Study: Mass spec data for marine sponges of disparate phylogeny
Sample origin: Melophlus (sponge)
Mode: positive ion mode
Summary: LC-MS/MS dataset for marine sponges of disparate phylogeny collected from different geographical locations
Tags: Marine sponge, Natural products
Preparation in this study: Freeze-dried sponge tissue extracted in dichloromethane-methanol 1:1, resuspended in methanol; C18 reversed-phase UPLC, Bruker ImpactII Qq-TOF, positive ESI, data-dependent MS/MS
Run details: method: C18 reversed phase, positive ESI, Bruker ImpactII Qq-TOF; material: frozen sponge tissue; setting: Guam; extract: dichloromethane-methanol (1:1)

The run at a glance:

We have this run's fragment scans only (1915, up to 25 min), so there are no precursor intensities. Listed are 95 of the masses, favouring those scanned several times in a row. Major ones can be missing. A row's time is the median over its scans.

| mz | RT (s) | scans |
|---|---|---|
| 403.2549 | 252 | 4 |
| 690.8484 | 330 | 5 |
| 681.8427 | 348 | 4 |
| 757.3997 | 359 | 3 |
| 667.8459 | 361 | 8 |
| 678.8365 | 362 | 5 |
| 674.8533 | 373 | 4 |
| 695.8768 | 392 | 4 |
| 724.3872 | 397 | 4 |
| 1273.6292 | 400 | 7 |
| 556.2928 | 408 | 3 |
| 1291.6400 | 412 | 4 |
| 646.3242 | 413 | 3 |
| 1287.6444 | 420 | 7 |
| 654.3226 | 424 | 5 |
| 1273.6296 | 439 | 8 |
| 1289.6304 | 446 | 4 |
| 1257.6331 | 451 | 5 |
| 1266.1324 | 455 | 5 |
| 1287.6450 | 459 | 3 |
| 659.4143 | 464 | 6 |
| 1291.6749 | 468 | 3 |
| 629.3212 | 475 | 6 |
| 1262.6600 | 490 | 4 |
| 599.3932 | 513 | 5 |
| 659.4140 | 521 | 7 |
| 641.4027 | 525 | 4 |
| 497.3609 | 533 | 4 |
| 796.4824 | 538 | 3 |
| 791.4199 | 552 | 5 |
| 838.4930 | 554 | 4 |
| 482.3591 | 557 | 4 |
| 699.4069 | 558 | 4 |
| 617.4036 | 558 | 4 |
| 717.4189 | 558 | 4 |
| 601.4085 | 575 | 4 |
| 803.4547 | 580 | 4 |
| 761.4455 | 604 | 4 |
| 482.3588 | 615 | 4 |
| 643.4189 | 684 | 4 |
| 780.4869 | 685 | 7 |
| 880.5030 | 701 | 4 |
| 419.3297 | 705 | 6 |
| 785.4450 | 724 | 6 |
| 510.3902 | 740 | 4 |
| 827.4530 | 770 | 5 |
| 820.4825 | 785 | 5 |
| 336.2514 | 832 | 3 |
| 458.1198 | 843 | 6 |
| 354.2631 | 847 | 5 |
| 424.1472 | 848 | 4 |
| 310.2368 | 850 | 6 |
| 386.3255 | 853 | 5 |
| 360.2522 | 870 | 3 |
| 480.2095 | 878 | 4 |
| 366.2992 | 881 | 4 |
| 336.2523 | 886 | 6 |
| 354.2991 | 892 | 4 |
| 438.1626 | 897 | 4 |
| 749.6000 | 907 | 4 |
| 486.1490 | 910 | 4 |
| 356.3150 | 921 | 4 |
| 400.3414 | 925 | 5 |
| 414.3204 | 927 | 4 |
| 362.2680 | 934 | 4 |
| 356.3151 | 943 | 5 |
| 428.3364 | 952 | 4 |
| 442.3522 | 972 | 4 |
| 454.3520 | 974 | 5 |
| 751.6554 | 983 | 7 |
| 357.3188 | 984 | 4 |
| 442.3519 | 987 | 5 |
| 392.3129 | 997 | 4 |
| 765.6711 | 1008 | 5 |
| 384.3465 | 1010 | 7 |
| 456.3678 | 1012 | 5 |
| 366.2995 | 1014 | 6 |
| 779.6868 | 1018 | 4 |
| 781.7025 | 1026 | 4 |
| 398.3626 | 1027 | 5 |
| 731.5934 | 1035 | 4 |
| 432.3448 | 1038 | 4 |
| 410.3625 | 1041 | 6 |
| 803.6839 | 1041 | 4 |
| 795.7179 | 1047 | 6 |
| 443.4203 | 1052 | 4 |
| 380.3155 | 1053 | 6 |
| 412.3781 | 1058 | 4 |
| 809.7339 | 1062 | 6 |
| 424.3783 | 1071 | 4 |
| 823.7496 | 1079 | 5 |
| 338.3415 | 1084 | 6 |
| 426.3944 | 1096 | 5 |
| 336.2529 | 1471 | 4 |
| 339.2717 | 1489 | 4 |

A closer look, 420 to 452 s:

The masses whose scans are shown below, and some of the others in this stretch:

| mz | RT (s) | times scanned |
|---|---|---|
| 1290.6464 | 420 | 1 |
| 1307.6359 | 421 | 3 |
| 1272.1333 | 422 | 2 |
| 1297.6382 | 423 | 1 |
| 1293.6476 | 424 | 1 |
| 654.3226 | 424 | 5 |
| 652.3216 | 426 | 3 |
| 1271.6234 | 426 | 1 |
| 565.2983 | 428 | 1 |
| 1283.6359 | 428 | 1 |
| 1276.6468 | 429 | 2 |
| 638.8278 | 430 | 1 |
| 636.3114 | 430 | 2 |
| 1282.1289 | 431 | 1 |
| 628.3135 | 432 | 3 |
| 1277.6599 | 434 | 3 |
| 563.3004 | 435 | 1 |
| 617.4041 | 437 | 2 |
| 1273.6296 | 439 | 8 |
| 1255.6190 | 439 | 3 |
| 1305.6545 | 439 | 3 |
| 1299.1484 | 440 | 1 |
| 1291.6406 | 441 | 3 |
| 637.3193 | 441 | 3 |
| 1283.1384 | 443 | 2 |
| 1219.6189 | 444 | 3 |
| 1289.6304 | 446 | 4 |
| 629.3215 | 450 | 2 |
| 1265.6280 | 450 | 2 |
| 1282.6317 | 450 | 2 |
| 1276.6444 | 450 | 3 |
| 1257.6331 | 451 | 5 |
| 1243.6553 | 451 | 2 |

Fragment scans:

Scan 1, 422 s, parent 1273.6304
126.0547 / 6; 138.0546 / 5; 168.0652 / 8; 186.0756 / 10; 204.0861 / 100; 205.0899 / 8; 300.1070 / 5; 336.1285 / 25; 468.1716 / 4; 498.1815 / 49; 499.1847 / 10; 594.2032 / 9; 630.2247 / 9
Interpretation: Composition C61H97N2O26+; not identified further. (p = 0.95).
Fragment ions: 126.0547 C6H8NO2+; 138.0546 C7H8NO2+; 168.0652 C8H10NO3+; 186.0756 C8H12NO4+; 204.0861 C8H14NO5+; 300.1070 C13H18NO7+; 336.1285 C13H22NO9+

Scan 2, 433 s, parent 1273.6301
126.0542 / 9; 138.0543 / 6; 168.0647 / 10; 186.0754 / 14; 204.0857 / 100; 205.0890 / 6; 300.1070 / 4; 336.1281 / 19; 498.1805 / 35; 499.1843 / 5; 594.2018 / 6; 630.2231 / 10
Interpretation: Composition C61H97N2O26+; not identified further. (p = 0.95).
Fragment ions: 126.0542 C6H8NO2+; 138.0543 C7H8NO2+; 168.0647 C8H10NO3+; 186.0754 C8H12NO4+; 204.0857 C8H14NO5+; 300.1070 C13H18NO7+; 336.1281 C13H22NO9+; 498.1805 C19H32NO14+

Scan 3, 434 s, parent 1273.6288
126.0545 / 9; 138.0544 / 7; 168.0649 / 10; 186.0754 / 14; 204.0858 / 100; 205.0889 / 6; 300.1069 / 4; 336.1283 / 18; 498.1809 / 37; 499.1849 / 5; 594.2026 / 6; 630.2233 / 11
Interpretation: Composition C61H97N2O26+; not identified further. (p = 0.95).
Fragment ions: 126.0545 C6H8NO2+; 138.0544 C7H8NO2+; 168.0649 C8H10NO3+; 186.0754 C8H12NO4+; 204.0858 C8H14NO5+; 300.1069 C13H18NO7+; 336.1283 C13H22NO9+; 498.1809 C19H32NO14+

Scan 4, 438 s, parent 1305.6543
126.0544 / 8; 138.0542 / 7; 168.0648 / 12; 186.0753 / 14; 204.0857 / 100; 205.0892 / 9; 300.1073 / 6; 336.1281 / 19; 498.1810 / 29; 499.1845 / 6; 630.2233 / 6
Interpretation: Composition C62H101N2O27+; not identified further. (p = 0.98).
Fragment ions: 126.0544 C6H8NO2+; 138.0542 C7H8NO2+; 168.0648 C8H10NO3+; 186.0753 C8H12NO4+; 204.0857 C8H14NO5+; 300.1073 C13H18NO7+; 336.1281 C13H22NO9+

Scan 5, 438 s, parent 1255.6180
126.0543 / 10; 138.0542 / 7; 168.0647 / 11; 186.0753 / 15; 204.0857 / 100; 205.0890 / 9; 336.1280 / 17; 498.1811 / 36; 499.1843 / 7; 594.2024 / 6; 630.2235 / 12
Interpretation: Tentatively Sarasinoside M2, CC(=O)NC1C(OC2COC(OC3CCC4(C)C5=CCC6(C)C(=C(CCC4C3(C)C)O5)CCC6C(C)CC(=O)C=C(C)C)C(OC3OC(COC4OCC(O)C(O)C4OC4OC(CO)C(O)C(O)C4O)C(O)C(O)C3NC(C)=O)C2O)OC(CO)C(O)C1O or a related isomer (C61H96N2O26, [M+H-H2O]+). (p = 0.63).
Fragment ions: 126.0543 C6H8NO2+; 138.0542 C7H8NO2+; 168.0647 C8H10NO3+; 186.0753 C8H12NO4+; 204.0857 C8H14NO5+; 336.1280 C13H22NO9+

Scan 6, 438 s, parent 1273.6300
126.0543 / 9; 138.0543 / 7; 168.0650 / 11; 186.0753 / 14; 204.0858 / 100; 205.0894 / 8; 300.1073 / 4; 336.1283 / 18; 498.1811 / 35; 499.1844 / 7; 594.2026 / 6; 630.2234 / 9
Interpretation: Elutes with scan 5, and the two masses fit one molecule, C61H96N2O26, as [M+H-H2O]+ there and [M+H]+ here. The ion is then C61H97N2O26+.
Fragment ions: 126.0543 C6H8NO2+; 138.0543 C7H8NO2+; 168.0650 C8H10NO3+; 186.0753 C8H12NO4+; 204.0858 C8H14NO5+; 300.1073 C13H18NO7+; 336.1283 C13H22NO9+

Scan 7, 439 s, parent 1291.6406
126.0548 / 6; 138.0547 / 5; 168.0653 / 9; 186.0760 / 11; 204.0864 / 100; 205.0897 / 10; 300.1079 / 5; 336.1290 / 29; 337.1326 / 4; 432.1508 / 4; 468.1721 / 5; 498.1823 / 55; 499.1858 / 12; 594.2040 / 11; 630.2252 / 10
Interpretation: Composition C61H99N2O27+; not identified further. (p = 0.99).
Fragment ions: 126.0548 C6H8NO2+; 138.0547 C7H8NO2+; 168.0653 C8H10NO3+; 186.0760 C8H12NO4+; 204.0864 C8H14NO5+; 300.1079 C13H18NO7+; 336.1290 C13H22NO9+

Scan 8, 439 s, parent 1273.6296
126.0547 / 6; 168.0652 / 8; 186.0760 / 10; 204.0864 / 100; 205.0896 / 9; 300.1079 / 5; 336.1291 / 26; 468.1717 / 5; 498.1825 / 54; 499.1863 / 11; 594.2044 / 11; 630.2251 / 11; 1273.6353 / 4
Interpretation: Comes out with scan 5, and the two masses fit one molecule, C61H96N2O26, as [M+H-H2O]+ there and [M+H]+ here. That would make the ion C61H97N2O26+.
Candidates for C61H96N2O26 [M+H]+, with the chance of each: CC(=O)NC1C(OC2COC(OC3CCC4(C)C5=CCC6(C)C(CCC6C(C)CC(=O)C=C(C)C)C(=CCC4C3(C)C)O5)C(OC3OC(COC4OCC(O)C(O)C4OC4OC(CO)C(O)C(O)C4O)C(O)C(O)C3NC(C)=O)C2O)OC(CO)C(O)C1O (in silico) 0.11; other 0.89
Fragment ions: 126.0547 C6H8NO2+; 168.0652 C8H10NO3+; 186.0760 C8H12NO4+; 204.0864 C8H14NO5+; 300.1079 C13H18NO7+; 336.1291 C13H22NO9+; 1273.6353 C61H97N2O26+ (precursor)

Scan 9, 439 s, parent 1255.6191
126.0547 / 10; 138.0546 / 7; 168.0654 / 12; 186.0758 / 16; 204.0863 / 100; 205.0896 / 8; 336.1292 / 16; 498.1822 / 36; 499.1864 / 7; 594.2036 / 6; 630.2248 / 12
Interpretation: Tentatively Sarasinoside M2, CC(=O)NC1C(OC2COC(OC3CCC4(C)C5=CCC6(C)C(=C(CCC4C3(C)C)O5)CCC6C(C)CC(=O)C=C(C)C)C(OC3OC(COC4OCC(O)C(O)C4OC4OC(CO)C(O)C(O)C4O)C(O)C(O)C3NC(C)=O)C2O)OC(CO)C(O)C1O or a related isomer (C61H96N2O26, [M+H-H2O]+). (p = 0.63).
Fragment ions: 126.0547 C6H8NO2+; 138.0546 C7H8NO2+; 168.0654 C8H10NO3+; 186.0758 C8H12NO4+; 204.0863 C8H14NO5+; 336.1292 C13H22NO9+

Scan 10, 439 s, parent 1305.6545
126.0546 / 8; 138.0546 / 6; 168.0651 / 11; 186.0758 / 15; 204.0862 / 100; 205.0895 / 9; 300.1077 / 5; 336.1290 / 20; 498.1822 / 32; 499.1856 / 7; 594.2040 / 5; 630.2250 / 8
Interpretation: Composition C62H101N2O27+; not identified further. (p = 0.98).
Fragment ions: 126.0546 C6H8NO2+; 138.0546 C7H8NO2+; 168.0651 C8H10NO3+; 186.0758 C8H12NO4+; 204.0862 C8H14NO5+; 300.1077 C13H18NO7+; 336.1290 C13H22NO9+

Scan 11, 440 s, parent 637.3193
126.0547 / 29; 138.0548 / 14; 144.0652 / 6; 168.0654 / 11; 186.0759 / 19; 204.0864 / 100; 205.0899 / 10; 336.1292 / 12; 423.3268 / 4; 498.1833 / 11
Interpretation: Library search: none. No formula scored well. By mass alone: 168.0654 C8H10NO3+, 144.0652 C6H10NO3+, 138.0548 C7H8NO2+, 126.0547 C6H8NO2+.

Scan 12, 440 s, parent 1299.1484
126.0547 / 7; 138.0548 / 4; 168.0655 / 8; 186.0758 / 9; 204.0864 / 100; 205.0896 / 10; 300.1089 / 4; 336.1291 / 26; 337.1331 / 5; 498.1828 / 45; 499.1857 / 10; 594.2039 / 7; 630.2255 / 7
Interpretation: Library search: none. No formula scored well. By mass alone: 168.0655 C8H10NO3+, 126.0547 C6H8NO2+.

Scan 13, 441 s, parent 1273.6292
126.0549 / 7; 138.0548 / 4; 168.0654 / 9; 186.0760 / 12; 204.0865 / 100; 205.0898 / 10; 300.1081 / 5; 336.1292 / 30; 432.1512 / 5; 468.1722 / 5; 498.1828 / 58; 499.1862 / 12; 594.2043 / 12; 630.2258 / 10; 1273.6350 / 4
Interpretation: Appears at about the same time as scan 5, and the two masses fit one molecule, C61H96N2O26, as [M+H-H2O]+ there and [M+H]+ here. The ion is then C61H97N2O26+.
Fragment ions: 126.0549 C6H8NO2+; 138.0548 C7H8NO2+; 168.0654 C8H10NO3+; 186.0760 C8H12NO4+; 204.0865 C8H14NO5+; 300.1081 C13H18NO7+; 336.1292 C13H22NO9+; 1273.6350 C61H97N2O26+ (precursor)

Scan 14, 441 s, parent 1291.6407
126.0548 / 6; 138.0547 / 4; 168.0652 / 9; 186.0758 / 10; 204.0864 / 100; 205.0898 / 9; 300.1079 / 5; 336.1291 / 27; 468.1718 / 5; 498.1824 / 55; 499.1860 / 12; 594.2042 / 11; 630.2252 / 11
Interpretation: C61H99N2O27+; most likely C61H98N2O27 as [M+H]+. No structure assigned. (p = 0.96).
Fragment ions: 126.0548 C6H8NO2+; 138.0547 C7H8NO2+; 168.0652 C8H10NO3+; 186.0758 C8H12NO4+; 204.0864 C8H14NO5+; 300.1079 C13H18NO7+; 336.1291 C13H22NO9+

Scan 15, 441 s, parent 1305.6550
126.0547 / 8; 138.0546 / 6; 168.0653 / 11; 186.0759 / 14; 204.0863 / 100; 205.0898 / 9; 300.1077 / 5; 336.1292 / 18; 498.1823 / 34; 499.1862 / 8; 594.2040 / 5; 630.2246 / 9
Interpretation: Composition C62H101N2O27+; not identified further. (p = 0.98).
Fragment ions: 126.0547 C6H8NO2+; 138.0546 C7H8NO2+; 168.0653 C8H10NO3+; 186.0759 C8H12NO4+; 204.0863 C8H14NO5+; 300.1077 C13H18NO7+; 336.1292 C13H22NO9+

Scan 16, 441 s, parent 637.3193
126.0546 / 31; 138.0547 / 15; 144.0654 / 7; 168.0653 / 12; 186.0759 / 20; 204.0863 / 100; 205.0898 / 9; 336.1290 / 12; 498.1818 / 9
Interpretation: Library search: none. No formula scored well. By mass alone: 168.0653 C8H10NO3+, 144.0654 C6H10NO3+, 138.0547 C7H8NO2+, 126.0546 C6H8NO2+.

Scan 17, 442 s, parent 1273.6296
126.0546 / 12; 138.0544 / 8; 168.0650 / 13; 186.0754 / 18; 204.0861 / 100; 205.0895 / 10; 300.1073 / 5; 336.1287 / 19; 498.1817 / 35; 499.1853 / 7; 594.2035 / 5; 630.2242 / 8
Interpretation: Elutes with scan 5, and the two masses fit one molecule, C61H96N2O26, as [M+H-H2O]+ there and [M+H]+ here. That would make the ion C61H97N2O26+.
Fragment ions: 126.0546 C6H8NO2+; 138.0544 C7H8NO2+; 168.0650 C8H10NO3+; 186.0754 C8H12NO4+; 204.0861 C8H14NO5+; 300.1073 C13H18NO7+; 336.1287 C13H22NO9+

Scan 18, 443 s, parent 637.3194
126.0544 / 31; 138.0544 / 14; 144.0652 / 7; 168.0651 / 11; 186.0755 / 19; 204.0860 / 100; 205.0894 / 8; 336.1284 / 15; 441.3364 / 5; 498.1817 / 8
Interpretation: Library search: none. No formula scored well. By mass alone: 168.0651 C8H10NO3+, 144.0652 C6H10NO3+.

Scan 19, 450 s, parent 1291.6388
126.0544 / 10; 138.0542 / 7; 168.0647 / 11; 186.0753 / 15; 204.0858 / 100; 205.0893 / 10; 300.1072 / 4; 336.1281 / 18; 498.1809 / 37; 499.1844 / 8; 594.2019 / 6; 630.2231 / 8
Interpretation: Composition C61H99N2O27+; not identified further. (p = 0.99).
Fragment ions: 126.0544 C6H8NO2+; 138.0542 C7H8NO2+; 168.0647 C8H10NO3+; 186.0753 C8H12NO4+; 204.0858 C8H14NO5+; 300.1072 C13H18NO7+; 336.1281 C13H22NO9+; 498.1809 C19H32NO14+

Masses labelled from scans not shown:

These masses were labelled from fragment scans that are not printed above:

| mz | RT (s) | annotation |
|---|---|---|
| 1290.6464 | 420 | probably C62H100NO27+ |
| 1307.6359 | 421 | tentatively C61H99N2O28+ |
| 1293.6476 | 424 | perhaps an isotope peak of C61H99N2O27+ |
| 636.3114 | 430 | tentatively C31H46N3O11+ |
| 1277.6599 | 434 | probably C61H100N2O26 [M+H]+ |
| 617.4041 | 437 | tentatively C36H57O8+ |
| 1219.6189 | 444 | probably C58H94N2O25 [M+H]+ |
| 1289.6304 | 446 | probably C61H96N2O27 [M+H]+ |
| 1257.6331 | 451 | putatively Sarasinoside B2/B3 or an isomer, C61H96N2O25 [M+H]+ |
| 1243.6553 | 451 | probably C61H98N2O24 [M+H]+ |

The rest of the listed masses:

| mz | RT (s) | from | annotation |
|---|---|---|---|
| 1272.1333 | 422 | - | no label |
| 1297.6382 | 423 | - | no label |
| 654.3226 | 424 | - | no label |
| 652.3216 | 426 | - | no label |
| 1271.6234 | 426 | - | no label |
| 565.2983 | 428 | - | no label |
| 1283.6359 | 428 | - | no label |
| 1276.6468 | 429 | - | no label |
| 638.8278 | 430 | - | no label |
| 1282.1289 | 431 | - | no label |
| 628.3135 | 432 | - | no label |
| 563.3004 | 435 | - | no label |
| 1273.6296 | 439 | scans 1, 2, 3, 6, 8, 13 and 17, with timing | probably [M+H]+ of the molecule that gives 1255.6190 (tentatively Sarasinoside M2 or an isomer) |
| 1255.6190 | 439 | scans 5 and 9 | tentatively Sarasinoside M2 or an isomer, C61H96N2O26 [M+H-H2O]+ |
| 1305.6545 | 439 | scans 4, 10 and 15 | C62H101N2O27+ |
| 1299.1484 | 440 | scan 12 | no label |
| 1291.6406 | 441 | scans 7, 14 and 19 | probably C61H98N2O27 [M+H]+ |
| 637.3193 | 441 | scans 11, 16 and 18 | no label |
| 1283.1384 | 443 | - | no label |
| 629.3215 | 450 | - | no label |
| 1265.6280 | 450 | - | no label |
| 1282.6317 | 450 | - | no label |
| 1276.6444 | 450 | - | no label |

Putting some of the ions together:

- At 439 s, 2 masses probably come from one molecule, tentatively Sarasinoside M2 or an isomer (C61H96N2O26): 1255.6190 [M+H-H2O]+ and 1273.6296 [M+H]+.